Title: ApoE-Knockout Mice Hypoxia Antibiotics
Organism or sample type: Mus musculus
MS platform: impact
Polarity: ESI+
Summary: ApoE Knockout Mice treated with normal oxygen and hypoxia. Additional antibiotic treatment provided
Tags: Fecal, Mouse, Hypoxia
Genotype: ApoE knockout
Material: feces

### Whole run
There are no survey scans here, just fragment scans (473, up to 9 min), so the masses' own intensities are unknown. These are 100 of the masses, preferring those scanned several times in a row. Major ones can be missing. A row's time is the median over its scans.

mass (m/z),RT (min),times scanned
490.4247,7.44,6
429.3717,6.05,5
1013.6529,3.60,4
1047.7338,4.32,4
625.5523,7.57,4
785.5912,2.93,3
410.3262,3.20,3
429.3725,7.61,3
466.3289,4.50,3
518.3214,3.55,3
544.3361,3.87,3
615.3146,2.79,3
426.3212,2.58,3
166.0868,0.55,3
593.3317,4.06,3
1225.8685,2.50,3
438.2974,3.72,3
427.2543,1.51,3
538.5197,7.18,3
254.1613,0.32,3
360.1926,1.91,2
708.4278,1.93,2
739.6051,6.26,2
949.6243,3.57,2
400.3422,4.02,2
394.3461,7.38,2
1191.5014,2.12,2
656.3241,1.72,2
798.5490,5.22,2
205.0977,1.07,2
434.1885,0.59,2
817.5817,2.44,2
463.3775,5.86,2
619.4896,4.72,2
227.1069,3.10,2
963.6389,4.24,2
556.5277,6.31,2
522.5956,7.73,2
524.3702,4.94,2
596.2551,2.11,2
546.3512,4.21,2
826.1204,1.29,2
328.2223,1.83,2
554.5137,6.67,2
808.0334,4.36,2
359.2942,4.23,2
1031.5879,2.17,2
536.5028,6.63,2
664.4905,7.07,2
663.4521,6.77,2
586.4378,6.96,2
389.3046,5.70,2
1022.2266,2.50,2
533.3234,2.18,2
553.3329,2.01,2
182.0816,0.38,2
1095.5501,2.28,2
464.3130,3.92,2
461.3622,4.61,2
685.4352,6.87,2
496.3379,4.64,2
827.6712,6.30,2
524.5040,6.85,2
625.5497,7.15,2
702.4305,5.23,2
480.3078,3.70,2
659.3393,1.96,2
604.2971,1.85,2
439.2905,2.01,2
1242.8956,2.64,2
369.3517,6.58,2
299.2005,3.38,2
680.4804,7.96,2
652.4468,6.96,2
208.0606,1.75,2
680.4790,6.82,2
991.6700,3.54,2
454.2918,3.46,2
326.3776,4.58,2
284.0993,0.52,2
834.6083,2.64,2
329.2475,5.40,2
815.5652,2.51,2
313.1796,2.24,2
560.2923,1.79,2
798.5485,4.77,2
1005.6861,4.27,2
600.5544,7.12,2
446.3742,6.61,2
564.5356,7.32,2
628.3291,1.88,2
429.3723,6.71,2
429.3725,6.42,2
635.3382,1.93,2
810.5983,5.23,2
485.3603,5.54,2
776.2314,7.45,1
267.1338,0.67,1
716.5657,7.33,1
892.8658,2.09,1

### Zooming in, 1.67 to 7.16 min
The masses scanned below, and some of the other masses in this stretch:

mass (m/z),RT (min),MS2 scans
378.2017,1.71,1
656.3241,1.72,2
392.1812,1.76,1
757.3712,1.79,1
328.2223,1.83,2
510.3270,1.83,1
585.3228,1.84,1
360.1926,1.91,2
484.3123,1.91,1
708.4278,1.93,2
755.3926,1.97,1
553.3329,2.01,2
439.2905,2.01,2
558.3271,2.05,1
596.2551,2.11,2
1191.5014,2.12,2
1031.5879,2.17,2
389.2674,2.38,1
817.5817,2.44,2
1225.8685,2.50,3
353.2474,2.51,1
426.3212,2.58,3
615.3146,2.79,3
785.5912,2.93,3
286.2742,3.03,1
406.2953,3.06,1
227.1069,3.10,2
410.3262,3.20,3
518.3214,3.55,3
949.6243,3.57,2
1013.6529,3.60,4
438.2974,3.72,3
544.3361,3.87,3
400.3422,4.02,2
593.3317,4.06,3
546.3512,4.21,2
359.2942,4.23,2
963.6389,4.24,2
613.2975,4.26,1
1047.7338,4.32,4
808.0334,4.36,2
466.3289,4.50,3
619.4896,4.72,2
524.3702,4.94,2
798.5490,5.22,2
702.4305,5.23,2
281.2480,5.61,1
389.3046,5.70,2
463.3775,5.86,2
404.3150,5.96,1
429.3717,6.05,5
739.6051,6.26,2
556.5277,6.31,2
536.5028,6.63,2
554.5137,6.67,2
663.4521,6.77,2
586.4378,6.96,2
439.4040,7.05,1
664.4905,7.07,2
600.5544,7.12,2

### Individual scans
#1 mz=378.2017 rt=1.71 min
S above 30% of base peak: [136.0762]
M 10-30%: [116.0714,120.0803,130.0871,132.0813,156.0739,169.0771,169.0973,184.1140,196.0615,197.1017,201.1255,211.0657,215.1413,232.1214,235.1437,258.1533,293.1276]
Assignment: Low-mass fragments fit 132.0813 C9H10N+, 130.0871 C6H12NO2+, 120.0803 C8H10N+, 116.0714 C5H10NO2+. Candidate ion formulas, none certain: C19H28N3O5+, score 0.16. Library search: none.

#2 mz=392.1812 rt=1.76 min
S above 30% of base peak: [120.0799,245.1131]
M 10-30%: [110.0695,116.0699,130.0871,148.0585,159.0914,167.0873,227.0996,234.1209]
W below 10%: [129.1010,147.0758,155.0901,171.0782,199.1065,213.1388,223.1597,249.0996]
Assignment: Best ion formula, uncertain: C19H26N3O6+. May be an in-source fragment. (p = 0.52).
Peak assignments:
  116.0699 = C5H10NO2+
  120.0799 = C8H10N+
  130.0871 = C6H12NO2+
  147.0758 = C5H11N2O3+
  159.0914 = C10H11N2+
  199.1065 = C9H15N2O3+
  213.1388 = C14H17N2+
  245.1131 = C10H17N2O5+

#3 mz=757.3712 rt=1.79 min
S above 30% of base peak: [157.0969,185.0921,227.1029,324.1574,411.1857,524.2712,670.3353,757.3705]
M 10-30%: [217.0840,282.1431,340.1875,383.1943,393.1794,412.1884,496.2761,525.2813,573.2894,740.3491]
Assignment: Ion C32H53N8O13+, likely [M+H]+ of C32H52N8O13; structure open. (p = 0.94).
Peak assignments:
  157.0969 = C7H13N2O2+
  185.0921 = C8H13N2O3+
  217.0840 = C9H9N6O+
  740.3491 = C32H50N7O13+ (loss of NH3)
  757.3705 = C32H53N8O13+ precursor

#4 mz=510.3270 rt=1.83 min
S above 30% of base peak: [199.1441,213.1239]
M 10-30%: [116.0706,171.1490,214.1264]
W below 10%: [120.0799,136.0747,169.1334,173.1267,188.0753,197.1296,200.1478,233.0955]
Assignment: Likely CC(C)C(N)C(=O)NC(C(=O)NC(C(=O)N1CCCC1C(=O)N1CCCC1C(=O)O)C(C)C)C(C)C or a close isomer (C25H43N5O6, [M+H]+). (p = 0.75). Likely class: Polypeptides.
Peak assignments:
  116.0706 = C5H10NO2+
  120.0799 = C8H10N+
  169.1334 = C9H17N2O+
  171.1490 = C9H19N2O+
  197.1296 = C10H17N2O2+
  199.1441 = C10H19N2O2+
  213.1239 = C10H17N2O3+
  233.0955 = C17H13O+

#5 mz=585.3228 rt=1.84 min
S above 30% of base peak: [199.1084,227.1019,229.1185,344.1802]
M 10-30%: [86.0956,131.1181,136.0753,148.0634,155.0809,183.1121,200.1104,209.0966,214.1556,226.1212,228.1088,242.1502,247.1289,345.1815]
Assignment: Ion C26H45N6O9+, likely [M+H]+ of C26H44N6O9; structure open. (p = 0.95).
Peak assignments:
  86.0956 = C5H12N+
  131.1181 = C6H15N2O+
  136.0753 = C8H10NO+
  148.0634 = C8H8N2O+•
  155.0809 = C7H11N2O2+
  183.1121 = C9H15N2O2+
  199.1084 = C9H15N2O3+
  209.0966 = C15H13O+
  214.1556 = C10H20N3O2+
  227.1019 = C10H15N2O4+
  242.1502 = C11H20N3O3+

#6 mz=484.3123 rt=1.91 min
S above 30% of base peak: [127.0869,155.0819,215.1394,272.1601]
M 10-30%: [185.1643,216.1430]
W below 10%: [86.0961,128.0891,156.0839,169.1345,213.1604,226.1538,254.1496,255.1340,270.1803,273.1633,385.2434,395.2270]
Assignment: Ion C23H42N5O6+, likely [M+H]+ of C23H41N5O6; structure open. (p = 0.95). Likely class: Polypeptides.
Peak assignments:
  86.0961 = C5H12N+
  127.0869 = C6H11N2O+
  155.0819 = C7H11N2O2+
  169.1345 = C9H17N2O+
  185.1643 = C10H21N2O+
  213.1604 = C11H21N2O2+
  215.1394 = C10H19N2O3+
  226.1538 = C11H20N3O2+
  254.1496 = C12H20N3O3+
  255.1340 = C12H19N2O4+
  270.1803 = C13H24N3O3+
  272.1601 = C12H22N3O4+
  385.2434 = C18H33N4O5+ (loss of C5H9NO)
  395.2270 = C19H31N4O5+ (loss of C4H11NO)
Chance of each structure for C23H41N5O6 [M+H]+:
  CC(C)CC(NC(=O)C(N)C(C)C)C(=O)NCC(=O)N1CCCC1C(=O)NC(C(=O)O)C(C)C (0.47)
  CCC(C)C(NC(=O)C(N)C(C)C)C(=O)NCC(=O)N1CCCC1C(=O)NC(C(=O)O)C(C)C (in silico) (0.04)
  CCC(C)C(N)C(=O)NC(C(=O)NCC(=O)N1CCCC1C(=O)NC(C(=O)O)C(C)C)C(C)C (in silico) (0.04)
  other (0.45)

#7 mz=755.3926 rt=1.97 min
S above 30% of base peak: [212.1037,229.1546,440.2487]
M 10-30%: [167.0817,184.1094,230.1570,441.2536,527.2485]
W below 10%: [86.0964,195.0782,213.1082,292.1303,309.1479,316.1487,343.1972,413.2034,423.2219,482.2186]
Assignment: Ion C33H55N8O12+, likely [M+H]+ of C33H54N8O12; structure open. (p = 0.92).
Peak assignments:
  86.0964 = C5H12N+
  167.0817 = C8H11N2O2+
  212.1037 = C9H14N3O3+
  229.1546 = C11H21N2O3+
  482.2186 = C16H32N7O10+

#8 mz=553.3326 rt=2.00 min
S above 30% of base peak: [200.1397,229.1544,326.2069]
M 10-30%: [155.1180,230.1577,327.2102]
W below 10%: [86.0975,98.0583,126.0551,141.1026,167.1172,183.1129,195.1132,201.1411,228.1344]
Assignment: Ion C26H45N6O7+, likely [M+H]+ of C26H44N6O7; structure open. (p = 0.99). Likely class: Polypeptides.
Peak assignments:
  86.0975 = C5H12N+
  126.0551 = C6H8NO2+
  155.1180 = C8H15N2O+
  195.1132 = C10H15N2O2+
  200.1397 = C9H18N3O2+
  228.1344 = C10H18N3O3+
  229.1544 = C11H21N2O3+
  326.2069 = C16H28N3O4+

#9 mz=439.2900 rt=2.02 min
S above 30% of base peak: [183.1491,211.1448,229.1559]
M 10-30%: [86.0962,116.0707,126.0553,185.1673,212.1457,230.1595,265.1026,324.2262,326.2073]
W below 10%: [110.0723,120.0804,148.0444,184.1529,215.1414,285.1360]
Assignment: Ion C22H39N4O5+, likely [M+H]+ of C22H38N4O5; structure open. (p = 0.91). Likely class: Polypeptides.
Peak assignments:
  86.0962 = C5H12N+
  110.0723 = C5H8N3+
  116.0707 = C5H10NO2+
  120.0804 = C8H10N+
  126.0553 = C6H8NO2+
  183.1491 = C10H19N2O+
  211.1448 = C11H19N2O2+
  229.1559 = C11H21N2O3+
  324.2262 = C17H30N3O3+
  326.2073 = C16H28N3O4+
Chance of each structure for C22H38N4O5 [M+H]+:
  CC(C)CC(N)C(=O)N1CCCC1C(=O)NC(CC(C)C)C(=O)N1CCCC1C(=O)O (in silico) (0.07)
  CCC(C)C(N)C(=O)N1CCCC1C(=O)NC(CC(C)C)C(=O)N1CCCC1C(=O)O (in silico) (0.04)
  CCC(C)C(NC(=O)C1CCCN1C(=O)C(N)CC(C)C)C(=O)N1CCCC1C(=O)O (in silico) (0.03)
  other (0.86)

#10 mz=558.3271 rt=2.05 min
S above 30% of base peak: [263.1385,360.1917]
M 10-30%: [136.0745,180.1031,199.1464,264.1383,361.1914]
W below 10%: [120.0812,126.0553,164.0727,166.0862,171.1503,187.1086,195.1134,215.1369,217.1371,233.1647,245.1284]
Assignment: [M+H]+ of C29H43N5O6; a weak lead is CC(C)C(N)C(=O)NC(C(=O)N1CCCC1C(=O)N1CCCC1C(=O)NC(Cc1ccccc1)C(=O)O)C(C)C or something close to it. (p = 0.64). Likely class: Polypeptides.
Peak assignments:
  120.0812 = C8H10N+
  126.0553 = C6H8NO2+
  136.0745 = C6H8N4+•
  166.0862 = C9H12NO2+
  171.1503 = C9H19N2O+
  180.1031 = C10H14NO2+
  187.1086 = C8H15N2O3+
  195.1134 = C10H15N2O2+
  233.1647 = C14H21N2O+
  245.1284 = C14H17N2O2+
  263.1385 = C14H19N2O3+
  264.1383 = C18H18NO+
  360.1917 = C19H26N3O4+

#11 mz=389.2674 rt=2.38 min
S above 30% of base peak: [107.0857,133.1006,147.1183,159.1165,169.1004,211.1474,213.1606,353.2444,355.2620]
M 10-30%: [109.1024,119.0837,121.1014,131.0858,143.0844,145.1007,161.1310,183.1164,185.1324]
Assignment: Level 3: related to the [M+H-2H2O]+ ion of 6a,12a-Dihydroxylithocholic acid, CC(CCC(=O)O)C1CCC2C3CC(O)C4CC(O)CCC4(C)C3CC(O)C12C, with +O (+15.9949 Da). 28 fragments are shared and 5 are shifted. Ion formula C24H37O4+. Treat the relationship as a lead only.
Peak assignments:
  107.0857 = C8H11+
  109.1024 = C8H13+
  121.1014 = C9H13+
  131.0858 = C10H11+
  133.1006 = C10H13+
  145.1007 = C11H13+
  159.1165 = C12H15+
  183.1164 = C14H15+
  185.1324 = C14H17+
  211.1474 = C16H19+

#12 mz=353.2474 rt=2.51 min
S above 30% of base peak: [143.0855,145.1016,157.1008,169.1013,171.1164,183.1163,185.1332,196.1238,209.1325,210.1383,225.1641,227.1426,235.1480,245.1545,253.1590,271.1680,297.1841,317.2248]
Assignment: Composition C24H33O2+; not identified further. (p = 1.00). Likely class: Steroids and steroid derivatives. May be an in-source fragment.
Peak assignments:
  143.0855 = C11H11+
  145.1016 = C11H13+
  157.1008 = C12H13+
  169.1013 = C13H13+
  171.1164 = C13H15+
  183.1163 = C14H15+
  185.1332 = C14H17+
  196.1238 = C15H16+•
  209.1325 = C16H17+
  225.1641 = C17H21+
  227.1426 = C16H19O+
  235.1480 = C18H19+
  245.1545 = C16H21O2+
  253.1590 = C18H21O+
  271.1680 = C18H23O2+ (loss of C6H10)
  297.1841 = C20H25O2+ (loss of C4H8)
  317.2248 = C24H29+ (loss of 2 H2O)

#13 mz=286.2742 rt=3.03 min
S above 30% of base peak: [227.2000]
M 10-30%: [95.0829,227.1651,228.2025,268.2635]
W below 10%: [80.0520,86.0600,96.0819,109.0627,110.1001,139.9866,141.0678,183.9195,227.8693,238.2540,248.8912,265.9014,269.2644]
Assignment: Composition C17H36NO2+; not identified further. (p = 0.98).
Peak assignments:
  86.0600 = C4H8NO+
  96.0819 = C6H10N+
  227.2000 = C14H27O2+ (loss of C3H9N)
  238.2540 = C16H32N+ (loss of CH4O2)
  268.2635 = C17H34NO+ (loss of H2O)

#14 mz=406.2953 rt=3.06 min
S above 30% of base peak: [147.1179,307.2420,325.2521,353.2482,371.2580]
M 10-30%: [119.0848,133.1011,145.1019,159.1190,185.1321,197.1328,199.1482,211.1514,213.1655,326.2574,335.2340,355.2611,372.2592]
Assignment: Ion C24H40NO4+, likely [M+NH4]+ of C24H36O4; structure open. (p = 0.93). Likely class: Steroids and steroid derivatives.
Peak assignments:
  119.0848 = C9H11+
  133.1011 = C10H13+
  145.1019 = C11H13+
  147.1179 = C11H15+
  185.1321 = C14H17+
  197.1328 = C15H17+
  199.1482 = C15H19+
  213.1655 = C16H21+
  307.2420 = C23H31+
  325.2521 = C23H33O+
  353.2482 = C24H33O2+ (loss of 2 H2O + NH3)
  371.2580 = C24H35O3+ (loss of H2O + NH3)
Chance of each structure for C24H36O4 [M+NH4]+:
  3,12-Diketocholanic acid, CC(CCC(=O)O)C1CCC2C3CCC4CC(=O)CCC4(C)C3CC(=O)C12C (0.45)
  3,7-Diketocholanic acid, CC(CCC(=O)O)C1CCC2C3C(=O)CC4CC(=O)CCC4(C)C3CCC12C (0.07)
  other (0.48)

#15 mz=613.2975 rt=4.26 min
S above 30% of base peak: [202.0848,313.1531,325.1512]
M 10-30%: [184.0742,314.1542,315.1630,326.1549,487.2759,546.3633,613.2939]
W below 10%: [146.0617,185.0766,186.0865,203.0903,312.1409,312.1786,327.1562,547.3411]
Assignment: Best ion formula, uncertain: C33H42N4NaO6+. (p = 0.52). Likely class: Tetrapyrroles and derivatives.
Peak assignments:
  202.0848 = C10H13NNaO2+
  312.1409 = C13H23NNaO6+
  613.2939 = C33H42N4NaO6+ precursor

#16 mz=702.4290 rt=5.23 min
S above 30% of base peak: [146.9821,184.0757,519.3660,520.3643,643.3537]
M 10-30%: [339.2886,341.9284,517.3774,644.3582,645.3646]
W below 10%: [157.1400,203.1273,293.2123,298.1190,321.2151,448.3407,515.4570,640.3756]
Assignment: Ion C34H66NNaO10P+, likely [M+Na]+ of C34H66NO10P; structure open. (p = 0.86). Likely class: Glycerophospholipids. A better scan would help confirm this.
Peak assignments:
  146.9821 = C2H5NaO4P+
  184.0757 = C12H10NO+
  203.1273 = C10H19O4+
  293.2123 = C18H29O3+
  515.4570 = C31H64O3P+
  520.3643 = C28H51NNaO6+

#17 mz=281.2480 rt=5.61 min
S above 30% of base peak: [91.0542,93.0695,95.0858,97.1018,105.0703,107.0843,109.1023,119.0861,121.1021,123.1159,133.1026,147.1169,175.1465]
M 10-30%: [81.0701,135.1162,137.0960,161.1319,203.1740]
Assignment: Composition C18H33O2+; not identified further. (p = 1.00). Likely class: Fatty Acyls.
Peak assignments:
  81.0701 = C6H9+
  91.0542 = C7H7+
  93.0695 = C7H9+
  95.0858 = C7H11+
  97.1018 = C7H13+
  105.0703 = C8H9+
  109.1023 = C8H13+
  119.0861 = C9H11+
  121.1021 = C9H13+
  123.1159 = C9H15+
  135.1162 = C10H15+
  137.0960 = C9H13O+
  147.1169 = C11H15+

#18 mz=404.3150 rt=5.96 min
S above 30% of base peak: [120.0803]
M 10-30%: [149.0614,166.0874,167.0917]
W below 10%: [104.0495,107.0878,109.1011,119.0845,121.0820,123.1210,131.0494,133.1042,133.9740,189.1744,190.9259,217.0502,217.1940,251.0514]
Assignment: [M+H]+ of C25H41NO3; a weak lead is Phe-C16:0, CCCCCCCCCCCCCCCC(=O)NC(Cc1ccccc1)C(=O)O or something close to it. (p = 0.70). Likely class: Carboxylic acids and derivatives.
Peak assignments:
  104.0495 = C7H6N+
  109.1011 = C8H13+
  120.0803 = C8H10N+
  131.0494 = C9H7O+
  166.0874 = C9H12NO2+
  217.1940 = C16H25+

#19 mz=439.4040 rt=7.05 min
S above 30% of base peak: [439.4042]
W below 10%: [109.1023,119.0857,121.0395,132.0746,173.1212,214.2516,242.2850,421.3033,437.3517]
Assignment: Best ion formula, uncertain: C30H51N2+.

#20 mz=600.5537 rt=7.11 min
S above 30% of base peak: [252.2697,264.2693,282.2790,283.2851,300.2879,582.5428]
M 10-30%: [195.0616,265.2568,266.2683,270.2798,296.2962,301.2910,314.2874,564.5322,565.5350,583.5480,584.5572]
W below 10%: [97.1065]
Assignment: Ion C36H74NO5+, likely [M+H]+ of C36H73NO5; structure open. (p = 0.91).
Peak assignments:
  252.2697 = C17H34N+
  264.2693 = C18H34N+
  270.2798 = C17H36NO+
  282.2790 = C18H36NO+
  296.2962 = C19H38NO+
  300.2879 = C18H38NO2+
  301.2910 = C22H37+
  564.5322 = C36H70NO3+ (loss of 2 H2O)
  582.5428 = C36H72NO4+ (loss of H2O)

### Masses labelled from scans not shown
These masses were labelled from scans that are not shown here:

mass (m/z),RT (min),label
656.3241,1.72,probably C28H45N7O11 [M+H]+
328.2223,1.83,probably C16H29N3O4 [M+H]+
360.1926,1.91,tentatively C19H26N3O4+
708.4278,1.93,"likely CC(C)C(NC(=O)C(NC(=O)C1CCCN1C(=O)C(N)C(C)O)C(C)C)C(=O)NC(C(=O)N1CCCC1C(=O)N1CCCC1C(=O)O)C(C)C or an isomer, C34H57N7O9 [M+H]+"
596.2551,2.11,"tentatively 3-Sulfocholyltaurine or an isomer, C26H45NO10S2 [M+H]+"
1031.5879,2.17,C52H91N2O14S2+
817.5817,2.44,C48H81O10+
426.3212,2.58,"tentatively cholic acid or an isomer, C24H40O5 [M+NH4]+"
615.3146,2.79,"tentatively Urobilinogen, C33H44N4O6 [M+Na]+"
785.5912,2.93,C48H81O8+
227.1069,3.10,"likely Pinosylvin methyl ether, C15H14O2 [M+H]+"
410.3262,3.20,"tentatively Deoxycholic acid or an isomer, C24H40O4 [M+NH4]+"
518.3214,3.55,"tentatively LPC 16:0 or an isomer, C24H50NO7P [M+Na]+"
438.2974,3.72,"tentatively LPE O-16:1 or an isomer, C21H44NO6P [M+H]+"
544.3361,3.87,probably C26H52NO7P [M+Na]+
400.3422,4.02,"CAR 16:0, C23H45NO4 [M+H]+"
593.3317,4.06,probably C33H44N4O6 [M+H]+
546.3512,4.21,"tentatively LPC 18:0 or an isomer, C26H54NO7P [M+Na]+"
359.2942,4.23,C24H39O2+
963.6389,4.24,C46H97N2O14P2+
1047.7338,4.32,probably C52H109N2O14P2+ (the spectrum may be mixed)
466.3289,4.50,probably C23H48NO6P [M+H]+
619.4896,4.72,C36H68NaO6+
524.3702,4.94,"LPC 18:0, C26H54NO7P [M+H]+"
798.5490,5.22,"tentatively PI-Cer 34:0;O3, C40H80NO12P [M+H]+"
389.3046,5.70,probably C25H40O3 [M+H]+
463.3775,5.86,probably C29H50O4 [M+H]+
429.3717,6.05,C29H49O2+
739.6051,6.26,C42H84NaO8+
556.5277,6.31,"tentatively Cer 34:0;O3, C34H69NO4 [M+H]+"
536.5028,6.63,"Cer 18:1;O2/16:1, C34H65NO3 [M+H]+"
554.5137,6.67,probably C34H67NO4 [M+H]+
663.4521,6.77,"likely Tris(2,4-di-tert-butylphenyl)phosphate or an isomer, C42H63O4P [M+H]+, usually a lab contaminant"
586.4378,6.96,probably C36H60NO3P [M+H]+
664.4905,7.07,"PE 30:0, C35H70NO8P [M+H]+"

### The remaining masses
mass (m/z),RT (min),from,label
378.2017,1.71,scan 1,unknown
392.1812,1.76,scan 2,tentatively C19H26N3O6+
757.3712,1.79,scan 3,probably C32H52N8O13 [M+H]+
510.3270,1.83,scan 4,"likely CC(C)C(N)C(=O)NC(C(=O)NC(C(=O)N1CCCC1C(=O)N1CCCC1C(=O)O)C(C)C)C(C)C or an isomer, C25H43N5O6 [M+H]+"
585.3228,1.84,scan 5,probably C26H44N6O9 [M+H]+
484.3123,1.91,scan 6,probably C23H41N5O6 [M+H]+
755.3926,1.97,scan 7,probably C33H54N8O12 [M+H]+
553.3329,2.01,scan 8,probably C26H44N6O7 [M+H]+
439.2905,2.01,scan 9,probably C22H38N4O5 [M+H]+
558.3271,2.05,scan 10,"tentatively CC(C)C(N)C(=O)NC(C(=O)N1CCCC1C(=O)N1CCCC1C(=O)NC(Cc1ccccc1)C(=O)O)C(C)C or an isomer, C29H43N5O6 [M+H]+"
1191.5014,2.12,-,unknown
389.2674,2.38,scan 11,C24H37O4+
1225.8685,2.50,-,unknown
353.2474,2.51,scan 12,C24H33O2+
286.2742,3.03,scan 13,C17H36NO2+
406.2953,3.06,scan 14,probably C24H36O4 [M+NH4]+
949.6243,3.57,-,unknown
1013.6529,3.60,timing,probably [2M+Na]+ of the molecule that gives 518.3214 (tentatively LPC 16:0 or an isomer)
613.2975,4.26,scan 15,tentatively C33H42N4NaO6+
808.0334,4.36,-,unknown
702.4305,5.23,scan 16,probably C34H66NO10P [M+Na]+
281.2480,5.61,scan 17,C18H33O2+
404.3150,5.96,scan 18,"tentatively Phe-C16:0 or an isomer, C25H41NO3 [M+H]+"
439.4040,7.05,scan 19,tentatively C30H51N2+
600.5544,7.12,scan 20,probably C36H73NO5 [M+H]+

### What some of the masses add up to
- At 3.55 min, 2 masses probably come from one molecule, tentatively LPC 16:0 or an isomer (C24H50NO7P): 518.3214 [M+Na]+ and 1013.6529 [2M+Na]+.